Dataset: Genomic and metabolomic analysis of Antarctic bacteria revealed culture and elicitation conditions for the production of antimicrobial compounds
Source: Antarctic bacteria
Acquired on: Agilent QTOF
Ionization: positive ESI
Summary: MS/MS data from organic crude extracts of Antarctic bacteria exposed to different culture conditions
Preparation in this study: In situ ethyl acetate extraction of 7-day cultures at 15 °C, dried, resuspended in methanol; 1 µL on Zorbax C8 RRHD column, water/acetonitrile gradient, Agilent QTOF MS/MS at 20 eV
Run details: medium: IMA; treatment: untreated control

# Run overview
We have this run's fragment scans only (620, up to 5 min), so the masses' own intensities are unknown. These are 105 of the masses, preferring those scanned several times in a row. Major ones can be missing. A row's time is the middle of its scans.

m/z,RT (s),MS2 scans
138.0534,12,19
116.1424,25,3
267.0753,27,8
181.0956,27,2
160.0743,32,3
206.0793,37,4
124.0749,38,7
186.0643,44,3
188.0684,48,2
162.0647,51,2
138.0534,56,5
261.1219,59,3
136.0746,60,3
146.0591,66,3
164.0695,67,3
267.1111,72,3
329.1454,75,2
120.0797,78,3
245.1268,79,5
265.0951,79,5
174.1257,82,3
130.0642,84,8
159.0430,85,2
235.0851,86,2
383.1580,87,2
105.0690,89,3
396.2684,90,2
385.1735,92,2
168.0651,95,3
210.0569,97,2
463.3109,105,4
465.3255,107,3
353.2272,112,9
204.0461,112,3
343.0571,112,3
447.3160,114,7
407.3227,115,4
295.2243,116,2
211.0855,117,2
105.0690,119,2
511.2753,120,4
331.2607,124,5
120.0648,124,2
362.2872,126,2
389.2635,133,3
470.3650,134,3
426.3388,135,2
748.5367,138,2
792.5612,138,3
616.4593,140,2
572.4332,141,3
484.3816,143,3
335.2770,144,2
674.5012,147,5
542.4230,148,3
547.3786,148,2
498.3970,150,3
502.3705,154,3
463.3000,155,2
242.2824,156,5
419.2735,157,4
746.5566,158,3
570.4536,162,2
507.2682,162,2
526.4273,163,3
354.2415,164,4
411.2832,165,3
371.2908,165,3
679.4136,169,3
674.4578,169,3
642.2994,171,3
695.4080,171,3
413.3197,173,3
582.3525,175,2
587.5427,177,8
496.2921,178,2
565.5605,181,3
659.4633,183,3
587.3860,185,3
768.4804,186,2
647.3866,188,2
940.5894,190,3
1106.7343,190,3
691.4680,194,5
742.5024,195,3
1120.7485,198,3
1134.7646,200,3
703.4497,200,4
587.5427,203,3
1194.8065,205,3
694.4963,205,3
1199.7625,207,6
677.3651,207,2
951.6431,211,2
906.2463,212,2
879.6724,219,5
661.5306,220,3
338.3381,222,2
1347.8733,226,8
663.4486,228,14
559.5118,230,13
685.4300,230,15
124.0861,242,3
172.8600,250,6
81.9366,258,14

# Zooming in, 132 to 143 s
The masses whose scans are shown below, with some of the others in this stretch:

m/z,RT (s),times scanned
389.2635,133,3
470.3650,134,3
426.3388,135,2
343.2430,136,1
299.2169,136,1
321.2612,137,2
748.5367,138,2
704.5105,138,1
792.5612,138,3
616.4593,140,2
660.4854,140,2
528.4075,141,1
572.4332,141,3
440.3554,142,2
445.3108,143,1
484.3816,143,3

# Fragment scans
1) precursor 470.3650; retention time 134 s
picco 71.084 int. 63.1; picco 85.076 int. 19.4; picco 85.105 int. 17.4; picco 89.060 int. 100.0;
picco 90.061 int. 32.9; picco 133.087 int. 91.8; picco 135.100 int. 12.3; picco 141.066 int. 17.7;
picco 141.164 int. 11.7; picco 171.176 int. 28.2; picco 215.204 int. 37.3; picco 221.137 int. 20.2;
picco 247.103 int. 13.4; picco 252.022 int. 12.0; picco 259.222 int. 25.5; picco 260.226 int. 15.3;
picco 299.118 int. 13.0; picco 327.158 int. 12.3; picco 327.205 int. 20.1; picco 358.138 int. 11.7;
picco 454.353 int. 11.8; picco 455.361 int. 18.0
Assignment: Tentative composition C23H52NO8+.

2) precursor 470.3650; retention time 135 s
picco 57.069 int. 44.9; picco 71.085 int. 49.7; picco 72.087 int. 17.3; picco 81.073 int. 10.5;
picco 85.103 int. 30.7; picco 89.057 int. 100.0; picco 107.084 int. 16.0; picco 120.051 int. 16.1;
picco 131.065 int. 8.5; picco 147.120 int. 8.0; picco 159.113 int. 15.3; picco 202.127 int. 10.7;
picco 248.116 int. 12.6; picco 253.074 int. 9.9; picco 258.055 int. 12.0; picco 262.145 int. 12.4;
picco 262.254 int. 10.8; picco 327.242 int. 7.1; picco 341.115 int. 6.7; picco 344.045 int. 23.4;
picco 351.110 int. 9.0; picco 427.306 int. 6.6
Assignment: Tentative composition C23H52NO8+. This scan alone may not settle the call. Some main peaks are unassigned, so the spectrum may be mixed.

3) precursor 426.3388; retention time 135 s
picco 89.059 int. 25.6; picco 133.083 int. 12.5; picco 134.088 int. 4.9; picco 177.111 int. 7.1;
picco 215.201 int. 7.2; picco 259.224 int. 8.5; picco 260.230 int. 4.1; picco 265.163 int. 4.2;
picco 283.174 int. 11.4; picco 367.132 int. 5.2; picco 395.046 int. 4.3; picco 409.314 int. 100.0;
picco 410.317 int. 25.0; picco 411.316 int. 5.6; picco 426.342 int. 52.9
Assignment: Ion C21H48NO7+, likely [M+NH4]+ of C21H44O7; structure open. Confidence 0.75. Class: Organooxygen compounds. This scan alone may not settle the call.
Candidates for C21H44O7 [M+NH4]+, with the chance of each: CCCCCCCCCOCCOCCOCCOCCOCCOCCO 27% | other 73%
Assigned peaks: m/z 89.059 C4H9O2+ | m/z 177.111 C8H17O4+ | m/z 215.201 C13H27O2+ | m/z 283.174 C12H27O7+ | m/z 409.314 C21H45O7+ (loss of NH3) | m/z 426.342 precursor

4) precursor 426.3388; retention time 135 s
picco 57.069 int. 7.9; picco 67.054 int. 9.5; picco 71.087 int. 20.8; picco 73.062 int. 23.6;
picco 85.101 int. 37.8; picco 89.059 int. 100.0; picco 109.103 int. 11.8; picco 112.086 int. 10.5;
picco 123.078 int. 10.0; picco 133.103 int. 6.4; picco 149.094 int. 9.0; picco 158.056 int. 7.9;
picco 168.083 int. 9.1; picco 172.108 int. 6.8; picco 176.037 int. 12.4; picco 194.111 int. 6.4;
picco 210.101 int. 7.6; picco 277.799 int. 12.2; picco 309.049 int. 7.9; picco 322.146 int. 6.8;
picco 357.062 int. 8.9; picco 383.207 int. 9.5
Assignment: Ion C21H48NO7+, likely [M+NH4]+ of C21H44O7; structure open. Confidence 0.75. Class: Organooxygen compounds. This scan alone may not settle the call.
Candidates for C21H44O7 [M+NH4]+, with the chance of each: CCCCCCCCCOCCOCCOCCOCCOCCOCCO 27% | other 73%
Assigned peaks: m/z 57.069 C4H9+ | m/z 67.054 C5H7+ | m/z 71.087 C5H11+ | m/z 85.101 C6H13+ | m/z 89.059 C4H9O2+ | m/z 149.094 C10H13O+

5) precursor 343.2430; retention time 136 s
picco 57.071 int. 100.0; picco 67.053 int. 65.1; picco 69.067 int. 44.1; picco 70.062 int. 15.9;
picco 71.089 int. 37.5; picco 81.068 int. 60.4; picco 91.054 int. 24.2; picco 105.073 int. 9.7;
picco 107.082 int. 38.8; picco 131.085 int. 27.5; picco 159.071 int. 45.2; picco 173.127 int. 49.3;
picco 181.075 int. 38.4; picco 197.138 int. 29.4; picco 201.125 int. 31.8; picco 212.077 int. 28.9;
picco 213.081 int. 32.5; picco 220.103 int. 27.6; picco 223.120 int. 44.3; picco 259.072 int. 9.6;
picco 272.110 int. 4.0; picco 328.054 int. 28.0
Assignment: The ion is C17H36NaO5+. Another ion of the same compound would help confirm this. Some main peaks are unassigned, so the spectrum may be mixed.

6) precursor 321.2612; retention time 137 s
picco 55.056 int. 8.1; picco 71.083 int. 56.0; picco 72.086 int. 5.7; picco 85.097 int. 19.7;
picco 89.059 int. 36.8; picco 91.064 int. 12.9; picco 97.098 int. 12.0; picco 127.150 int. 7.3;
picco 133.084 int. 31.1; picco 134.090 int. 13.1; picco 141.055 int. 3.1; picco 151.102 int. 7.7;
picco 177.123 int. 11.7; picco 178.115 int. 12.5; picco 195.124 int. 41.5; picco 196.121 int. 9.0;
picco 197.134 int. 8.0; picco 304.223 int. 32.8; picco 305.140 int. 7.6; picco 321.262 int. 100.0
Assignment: Tentative composition C17H37O5+.

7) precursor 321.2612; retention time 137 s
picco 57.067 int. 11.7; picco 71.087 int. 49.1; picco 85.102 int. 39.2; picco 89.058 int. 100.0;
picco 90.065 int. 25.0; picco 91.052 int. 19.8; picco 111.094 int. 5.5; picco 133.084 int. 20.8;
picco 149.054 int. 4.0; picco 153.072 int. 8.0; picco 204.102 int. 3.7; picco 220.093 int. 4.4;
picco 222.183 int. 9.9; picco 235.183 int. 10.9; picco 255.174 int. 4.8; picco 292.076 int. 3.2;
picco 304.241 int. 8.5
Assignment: Ion C17H37O5+, likely [M+H]+ of C17H36O5; structure open. This scan alone may not settle the call. Confidence 0.83.
Candidates for C17H36O5 [M+H]+, with the chance of each: 2-[2-[2-(2-nonoxyethoxy)ethoxy]ethoxy]ethanol, CCCCCCCCCOCCOCCOCCOCCO 23% | 2-[2-[2-[2-(3-methyloctoxy)ethoxy]ethoxy]ethoxy]ethanol, CCCCCC(C)CCOCCOCCOCCOCCO 3% | 2-[2-[2-[2-(4-methyloctoxy)ethoxy]ethoxy]ethoxy]ethanol, CCCCC(C)CCCOCCOCCOCCOCCO 3% | 1-decoxy-3-[2-(2-hydroxyethoxy)ethoxy]propan-2-ol, CCCCCCCCCCOCC(O)COCCOCCO 3% | 2-[2-[2-(2-nonan-2-yloxyethoxy)ethoxy]ethoxy]ethanol, CCCCCCCC(C)OCCOCCOCCOCCO 3% | other 65%
Assigned peaks: m/z 71.087 C5H11+ | m/z 85.102 C6H13+

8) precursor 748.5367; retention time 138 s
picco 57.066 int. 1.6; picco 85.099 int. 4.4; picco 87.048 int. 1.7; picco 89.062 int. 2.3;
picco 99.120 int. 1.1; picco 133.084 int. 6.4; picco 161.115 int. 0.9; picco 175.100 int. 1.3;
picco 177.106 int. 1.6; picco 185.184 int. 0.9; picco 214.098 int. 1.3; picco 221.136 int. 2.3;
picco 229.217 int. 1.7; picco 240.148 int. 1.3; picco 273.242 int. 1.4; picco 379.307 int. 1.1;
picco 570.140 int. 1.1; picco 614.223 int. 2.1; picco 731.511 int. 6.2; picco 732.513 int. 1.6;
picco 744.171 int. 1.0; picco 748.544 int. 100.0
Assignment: Tentatively CCCCCCCCCCOCCOCCOCCOCCOCCOCCOCCOCCOCCOCCOCCOCCOCCO or a related isomer (C36H74O14, [M+NH4]+).

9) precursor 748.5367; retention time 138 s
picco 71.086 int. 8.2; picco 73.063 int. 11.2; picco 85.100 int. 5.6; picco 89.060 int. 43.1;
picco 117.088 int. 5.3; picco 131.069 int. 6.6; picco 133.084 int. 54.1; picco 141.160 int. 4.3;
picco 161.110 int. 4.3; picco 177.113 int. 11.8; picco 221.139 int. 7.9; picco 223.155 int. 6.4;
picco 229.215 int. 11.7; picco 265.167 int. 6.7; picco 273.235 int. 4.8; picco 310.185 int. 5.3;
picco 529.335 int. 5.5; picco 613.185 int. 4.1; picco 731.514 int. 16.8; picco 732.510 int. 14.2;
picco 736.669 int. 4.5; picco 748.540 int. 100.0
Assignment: The ion is C36H78NO14+. Confidence 0.93. Class: Organooxygen compounds.
Assigned peaks: m/z 71.086 C5H11+ | m/z 73.063 C4H9O+ | m/z 85.100 C6H13+ | m/z 89.060 C4H9O2+ | m/z 131.069 C6H11O3+ | m/z 133.084 C6H13O3+ | m/z 177.113 C8H17O4+ | m/z 221.139 C10H21O5+ | m/z 223.155 C10H23O5+ | m/z 229.215 C14H29O2+ | m/z 310.185 C13H28NO7+ | m/z 731.514 C36H75O14+ (loss of NH3) | m/z 732.510 C35H74NO14+ (loss of CH4) | m/z 748.540 precursor

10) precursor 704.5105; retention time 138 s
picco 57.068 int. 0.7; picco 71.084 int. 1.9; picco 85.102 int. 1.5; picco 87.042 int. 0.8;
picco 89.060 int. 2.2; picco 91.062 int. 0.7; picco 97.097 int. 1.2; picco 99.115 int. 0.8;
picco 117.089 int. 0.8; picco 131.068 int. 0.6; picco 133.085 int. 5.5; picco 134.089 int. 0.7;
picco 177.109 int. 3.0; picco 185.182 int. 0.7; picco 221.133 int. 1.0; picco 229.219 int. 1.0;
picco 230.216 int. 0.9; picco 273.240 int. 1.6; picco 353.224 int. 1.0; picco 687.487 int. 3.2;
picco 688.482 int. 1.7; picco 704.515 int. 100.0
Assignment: Tentative composition C34H74NO13+. Confidence 0.83. Class: Organooxygen compounds.
Assigned peaks: m/z 57.068 C4H9+ | m/z 71.084 C5H11+ | m/z 85.102 C6H13+ | m/z 87.042 C4H7O2+ | m/z 89.060 C4H9O2+ | m/z 99.115 C7H15+ | m/z 117.089 C6H13O2+ | m/z 133.085 C6H13O3+ | m/z 221.133 C17H17+ | m/z 273.240 C16H33O3+ | m/z 353.224 C27H29+ | m/z 687.487 C34H71O13+ (loss of NH3) | m/z 688.482 C33H70NO13+ (loss of CH4) | m/z 704.515 precursor

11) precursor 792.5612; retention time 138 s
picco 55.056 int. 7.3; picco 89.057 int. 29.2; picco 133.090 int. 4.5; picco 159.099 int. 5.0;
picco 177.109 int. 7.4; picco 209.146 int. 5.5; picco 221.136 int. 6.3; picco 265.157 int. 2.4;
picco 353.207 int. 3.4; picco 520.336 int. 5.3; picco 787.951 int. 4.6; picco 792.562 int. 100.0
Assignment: Tentative composition C38H82NO15+. This scan alone may not settle the call.

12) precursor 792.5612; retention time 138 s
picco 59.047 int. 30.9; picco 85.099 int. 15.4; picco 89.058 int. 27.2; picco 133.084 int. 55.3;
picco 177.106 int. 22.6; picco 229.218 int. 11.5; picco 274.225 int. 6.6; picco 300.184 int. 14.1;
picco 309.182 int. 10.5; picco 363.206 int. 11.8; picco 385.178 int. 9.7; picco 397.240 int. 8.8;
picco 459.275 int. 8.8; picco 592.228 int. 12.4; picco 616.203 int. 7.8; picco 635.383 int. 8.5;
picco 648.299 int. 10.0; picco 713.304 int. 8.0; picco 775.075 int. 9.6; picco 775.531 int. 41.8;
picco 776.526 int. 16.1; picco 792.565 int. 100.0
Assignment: Ion C38H82NO15+, likely [M+NH4]+ of C38H78O15; structure open. This scan alone may not settle the call. Confidence 0.71.
Candidates for C38H78O15 [M+NH4]+, with the chance of each: CCCCCCCCCCOCCOCCOCCOCCOCCOCCOCCOCCOCCOCCOCCOCCOCCOCCO 29% | other 71%
Assigned peaks: m/z 89.058 C4H9O2+ | m/z 133.084 C6H13O3+ | m/z 229.218 C14H29O2+ | m/z 309.182 C21H25O2+ | m/z 363.206 C28H27+ | m/z 459.275 C20H43O11+ | m/z 635.383 C28H59O15+ | m/z 775.531 C38H79O15+ (loss of NH3) | m/z 792.565 precursor

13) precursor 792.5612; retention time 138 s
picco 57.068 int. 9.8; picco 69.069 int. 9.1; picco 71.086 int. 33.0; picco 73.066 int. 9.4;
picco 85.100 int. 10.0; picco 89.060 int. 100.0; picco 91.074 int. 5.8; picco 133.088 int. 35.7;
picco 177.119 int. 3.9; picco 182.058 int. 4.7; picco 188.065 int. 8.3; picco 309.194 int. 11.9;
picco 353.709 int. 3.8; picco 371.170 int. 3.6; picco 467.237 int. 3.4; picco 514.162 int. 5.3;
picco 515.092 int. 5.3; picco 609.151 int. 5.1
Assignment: The ion is C38H82NO15+. Confidence 0.95. Class: Organooxygen compounds.
Assigned peaks: m/z 57.068 C4H9+ | m/z 69.069 C5H9+ | m/z 71.086 C5H11+ | m/z 73.066 C4H9O+ | m/z 85.100 C6H13+ | m/z 89.060 C4H9O2+ | m/z 91.074 C4H11O2+ | m/z 182.058 C12H8NO+

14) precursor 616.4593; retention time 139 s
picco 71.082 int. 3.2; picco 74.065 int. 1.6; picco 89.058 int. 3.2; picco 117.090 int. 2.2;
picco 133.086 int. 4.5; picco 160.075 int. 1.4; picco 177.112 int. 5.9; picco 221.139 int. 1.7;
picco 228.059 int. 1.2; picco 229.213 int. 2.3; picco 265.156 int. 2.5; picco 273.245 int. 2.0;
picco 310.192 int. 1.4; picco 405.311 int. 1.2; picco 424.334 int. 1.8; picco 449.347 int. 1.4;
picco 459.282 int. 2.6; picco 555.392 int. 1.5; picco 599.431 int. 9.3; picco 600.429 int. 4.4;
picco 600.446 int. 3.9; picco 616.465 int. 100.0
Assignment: Tentative composition C30H66NO11+. Confidence 0.71.
Assigned peaks: m/z 89.058 C4H9O2+ | m/z 117.090 C6H13O2+ | m/z 133.086 C6H13O3+ | m/z 160.075 C10H10NO+ | m/z 177.112 C8H17O4+ | m/z 221.139 C10H21O5+ | m/z 229.213 C14H29O2+ | m/z 265.156 C19H21O+ | m/z 459.282 C20H43O11+ | m/z 599.431 C30H63O11+ (loss of NH3) | m/z 600.429 C29H62NO11+ (loss of CH4) | m/z 616.465 precursor

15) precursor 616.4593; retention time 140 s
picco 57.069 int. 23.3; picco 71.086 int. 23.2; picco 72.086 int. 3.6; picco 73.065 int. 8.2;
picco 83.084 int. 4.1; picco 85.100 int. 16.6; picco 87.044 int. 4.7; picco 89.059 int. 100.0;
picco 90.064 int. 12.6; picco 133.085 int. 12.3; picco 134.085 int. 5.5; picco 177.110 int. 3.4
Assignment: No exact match. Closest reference: Polidocanol, CCCCCCCCCCCCOCCOCCOCCOCCOCCOCCOCCOCCOCCO ([M+NH4]+ 600.4681), shifted by +15.9949 (+O). (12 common, 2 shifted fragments) Likely C30H62O11, observed as [M+NH4]+. The link is tentative.
Assigned peaks: m/z 57.069 C4H9+ | m/z 71.086 C5H11+ | m/z 73.065 C4H9O+ | m/z 83.084 C6H11+ | m/z 85.100 C6H13+ | m/z 87.044 C4H7O2+ | m/z 89.059 C4H9O2+ | m/z 133.085 C6H13O3+ | m/z 177.110 C8H17O4+

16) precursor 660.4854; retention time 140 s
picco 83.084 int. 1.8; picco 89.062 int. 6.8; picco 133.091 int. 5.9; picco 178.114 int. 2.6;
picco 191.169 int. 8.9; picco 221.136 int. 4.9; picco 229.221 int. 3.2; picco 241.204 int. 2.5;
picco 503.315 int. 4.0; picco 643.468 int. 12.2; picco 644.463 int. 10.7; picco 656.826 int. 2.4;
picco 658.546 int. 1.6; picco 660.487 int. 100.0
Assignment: Tentative composition C32H70NO12+. This scan alone may not settle the call.

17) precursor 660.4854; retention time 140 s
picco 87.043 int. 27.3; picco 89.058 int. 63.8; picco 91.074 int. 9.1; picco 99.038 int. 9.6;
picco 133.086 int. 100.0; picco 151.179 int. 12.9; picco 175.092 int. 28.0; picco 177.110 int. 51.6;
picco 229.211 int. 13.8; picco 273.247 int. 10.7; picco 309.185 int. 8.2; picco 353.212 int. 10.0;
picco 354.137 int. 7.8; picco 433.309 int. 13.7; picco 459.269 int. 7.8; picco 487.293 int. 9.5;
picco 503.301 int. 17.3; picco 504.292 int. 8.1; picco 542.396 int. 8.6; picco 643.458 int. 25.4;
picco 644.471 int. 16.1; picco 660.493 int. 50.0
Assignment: Tentatively CCCCCCCCCCOCCOCCOCCOCCOCCOCCOCCOCCOCCOCCOCCO or a related isomer (C32H66O12, [M+NH4]+). Confidence 0.51. Class: Organooxygen compounds.
Candidates for C32H66O12 [M+NH4]+, with the chance of each: CCCCCCCCCCOCCOCCOCCOCCOCCOCCOCCOCCOCCOCCOCCO 44% | other 56%
Assigned peaks: m/z 87.043 C4H7O2+ | m/z 89.058 C4H9O2+ | m/z 91.074 C4H11O2+ | m/z 133.086 C6H13O3+ | m/z 177.110 C8H17O4+ | m/z 309.185 C21H25O2+ | m/z 353.212 C23H29O3+ | m/z 503.301 C22H47O12+ | m/z 643.458 C32H67O12+ (loss of NH3) | m/z 660.493 precursor

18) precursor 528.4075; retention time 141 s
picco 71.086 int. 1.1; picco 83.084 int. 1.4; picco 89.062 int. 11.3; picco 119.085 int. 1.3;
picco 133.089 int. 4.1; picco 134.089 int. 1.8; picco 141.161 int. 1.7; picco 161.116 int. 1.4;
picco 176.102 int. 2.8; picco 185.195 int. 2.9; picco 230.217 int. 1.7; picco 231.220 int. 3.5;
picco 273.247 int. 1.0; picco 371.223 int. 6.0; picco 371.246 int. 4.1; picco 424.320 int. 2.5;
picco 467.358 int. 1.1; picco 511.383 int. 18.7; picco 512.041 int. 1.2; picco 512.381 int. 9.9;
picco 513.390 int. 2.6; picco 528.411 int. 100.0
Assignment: Tentative composition C26H58NO9+. Confidence 0.58.
Assigned peaks: m/z 71.086 C5H11+ | m/z 83.084 C6H11+ | m/z 119.085 C9H11+ | m/z 161.116 C8H17O3+ | m/z 371.223 C16H35O9+ | m/z 467.358 C24H51O8+ (loss of C2H7NO) | m/z 511.383 C26H55O9+ (loss of NH3) | m/z 512.381 C25H54NO9+ (loss of CH4) | m/z 528.411 precursor

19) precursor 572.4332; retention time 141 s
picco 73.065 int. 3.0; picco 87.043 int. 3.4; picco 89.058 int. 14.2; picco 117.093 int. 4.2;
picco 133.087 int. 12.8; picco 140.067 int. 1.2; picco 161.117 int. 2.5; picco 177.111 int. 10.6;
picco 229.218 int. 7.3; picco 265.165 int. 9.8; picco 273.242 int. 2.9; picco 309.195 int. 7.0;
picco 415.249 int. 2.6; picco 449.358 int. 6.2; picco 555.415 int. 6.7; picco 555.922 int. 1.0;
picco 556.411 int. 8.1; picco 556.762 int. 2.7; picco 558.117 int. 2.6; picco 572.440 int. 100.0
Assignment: The ion is C28H62NO10+. Confidence 1.00. Class: Organooxygen compounds.
Assigned peaks: m/z 73.065 C4H9O+ | m/z 87.043 C4H7O2+ | m/z 89.058 C4H9O2+ | m/z 133.087 C6H13O3+ | m/z 161.117 C8H17O3+ | m/z 177.111 C8H17O4+ | m/z 229.218 C14H29O2+ | m/z 265.165 C12H25O6+ | m/z 273.242 C16H33O3+ | m/z 415.249 C18H39O10+ | m/z 572.440 precursor

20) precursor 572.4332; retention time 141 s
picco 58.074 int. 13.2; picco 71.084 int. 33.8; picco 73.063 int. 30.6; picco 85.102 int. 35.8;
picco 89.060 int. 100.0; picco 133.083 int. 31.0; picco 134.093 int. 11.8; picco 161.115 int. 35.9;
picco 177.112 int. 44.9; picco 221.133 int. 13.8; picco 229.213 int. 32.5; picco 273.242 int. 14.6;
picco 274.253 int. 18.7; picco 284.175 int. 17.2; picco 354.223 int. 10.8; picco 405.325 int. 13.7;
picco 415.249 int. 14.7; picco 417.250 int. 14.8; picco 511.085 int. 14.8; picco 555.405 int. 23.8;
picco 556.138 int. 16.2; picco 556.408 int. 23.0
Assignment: The ion is C28H62NO10+. Confidence 0.91. Class: Organooxygen compounds.
Assigned peaks: m/z 71.084 C5H11+ | m/z 73.063 C4H9O+ | m/z 85.102 C6H13+ | m/z 89.060 C4H9O2+ | m/z 177.112 C8H17O4+ | m/z 221.133 C17H17+ | m/z 229.213 C14H29O2+ | m/z 273.242 C16H33O3+ | m/z 274.253 C19H32N+ | m/z 415.249 C18H39O10+ | m/z 555.405 C28H59O10+ (loss of NH3) | m/z 556.408 C27H58NO10+ (loss of CH4)

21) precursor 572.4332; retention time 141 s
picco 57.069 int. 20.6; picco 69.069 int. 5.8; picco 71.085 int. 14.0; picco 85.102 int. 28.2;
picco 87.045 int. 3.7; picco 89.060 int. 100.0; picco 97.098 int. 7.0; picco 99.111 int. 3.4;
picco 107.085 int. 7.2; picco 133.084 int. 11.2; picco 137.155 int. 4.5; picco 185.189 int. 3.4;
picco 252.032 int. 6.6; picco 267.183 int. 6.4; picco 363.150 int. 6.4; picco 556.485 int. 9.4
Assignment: Ion C28H62NO10+, likely [M+NH4]+ of C28H58O10; structure open. Confidence 0.94. Class: Organooxygen compounds.
Candidates for C28H58O10 [M+NH4]+, with the chance of each: CCCCCCCCCCOCCOCCOCCOCCOCCOCCOCCOCCOCCO 53% | CC(C)CCCCCCCOCCOCCOCCOCCOCCOCCOCCOCCOCCO 4% | other 43%
Assigned peaks: m/z 57.069 C4H9+ | m/z 69.069 C5H9+ | m/z 71.085 C5H11+ | m/z 85.102 C6H13+ | m/z 89.060 C4H9O2+ | m/z 107.085 C8H11+ | m/z 133.084 C6H13O3+

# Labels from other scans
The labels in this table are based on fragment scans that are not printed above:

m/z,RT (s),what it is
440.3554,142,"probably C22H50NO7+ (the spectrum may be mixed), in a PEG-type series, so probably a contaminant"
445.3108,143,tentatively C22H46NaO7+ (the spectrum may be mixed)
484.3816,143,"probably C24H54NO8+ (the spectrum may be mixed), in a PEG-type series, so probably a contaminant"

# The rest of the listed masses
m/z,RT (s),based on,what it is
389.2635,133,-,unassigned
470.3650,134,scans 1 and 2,tentatively C23H52NO8+
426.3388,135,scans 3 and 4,probably C21H44O7 [M+NH4]+
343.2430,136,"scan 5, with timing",probably [M+Na]+ of the molecule that gives 321.2612 (C17H36O5)
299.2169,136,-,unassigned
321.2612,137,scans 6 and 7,probably C17H36O5 [M+H]+
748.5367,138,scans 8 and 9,"tentatively CCCCCCCCCCOCCOCCOCCOCCOCCOCCOCCOCCOCCOCCOCCOCCOCCO or an isomer, C36H74O14 [M+NH4]+, usually a lab contaminant"
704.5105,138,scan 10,"tentatively C34H74NO13+, in a PEG-type series, so probably a contaminant"
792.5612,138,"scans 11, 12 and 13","probably C38H78O15 [M+NH4]+, in a PEG-type series, so probably a contaminant"
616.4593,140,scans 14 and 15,"probably C30H62O11 [M+NH4]+, in a PEG-type series, so probably a contaminant"
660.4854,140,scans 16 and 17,"tentatively CCCCCCCCCCOCCOCCOCCOCCOCCOCCOCCOCCOCCOCCOCCO or an isomer, C32H66O12 [M+NH4]+, usually a lab contaminant"
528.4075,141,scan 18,"tentatively C26H58NO9+, in a PEG-type series, so probably a contaminant"
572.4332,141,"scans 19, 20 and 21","probably C28H58O10 [M+NH4]+, in a PEG-type series, so probably a contaminant"

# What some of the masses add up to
- At 137 s, 2 masses probably come from one molecule, C17H36O5: 321.2612 [M+H]+ and 343.2430 [M+Na]+.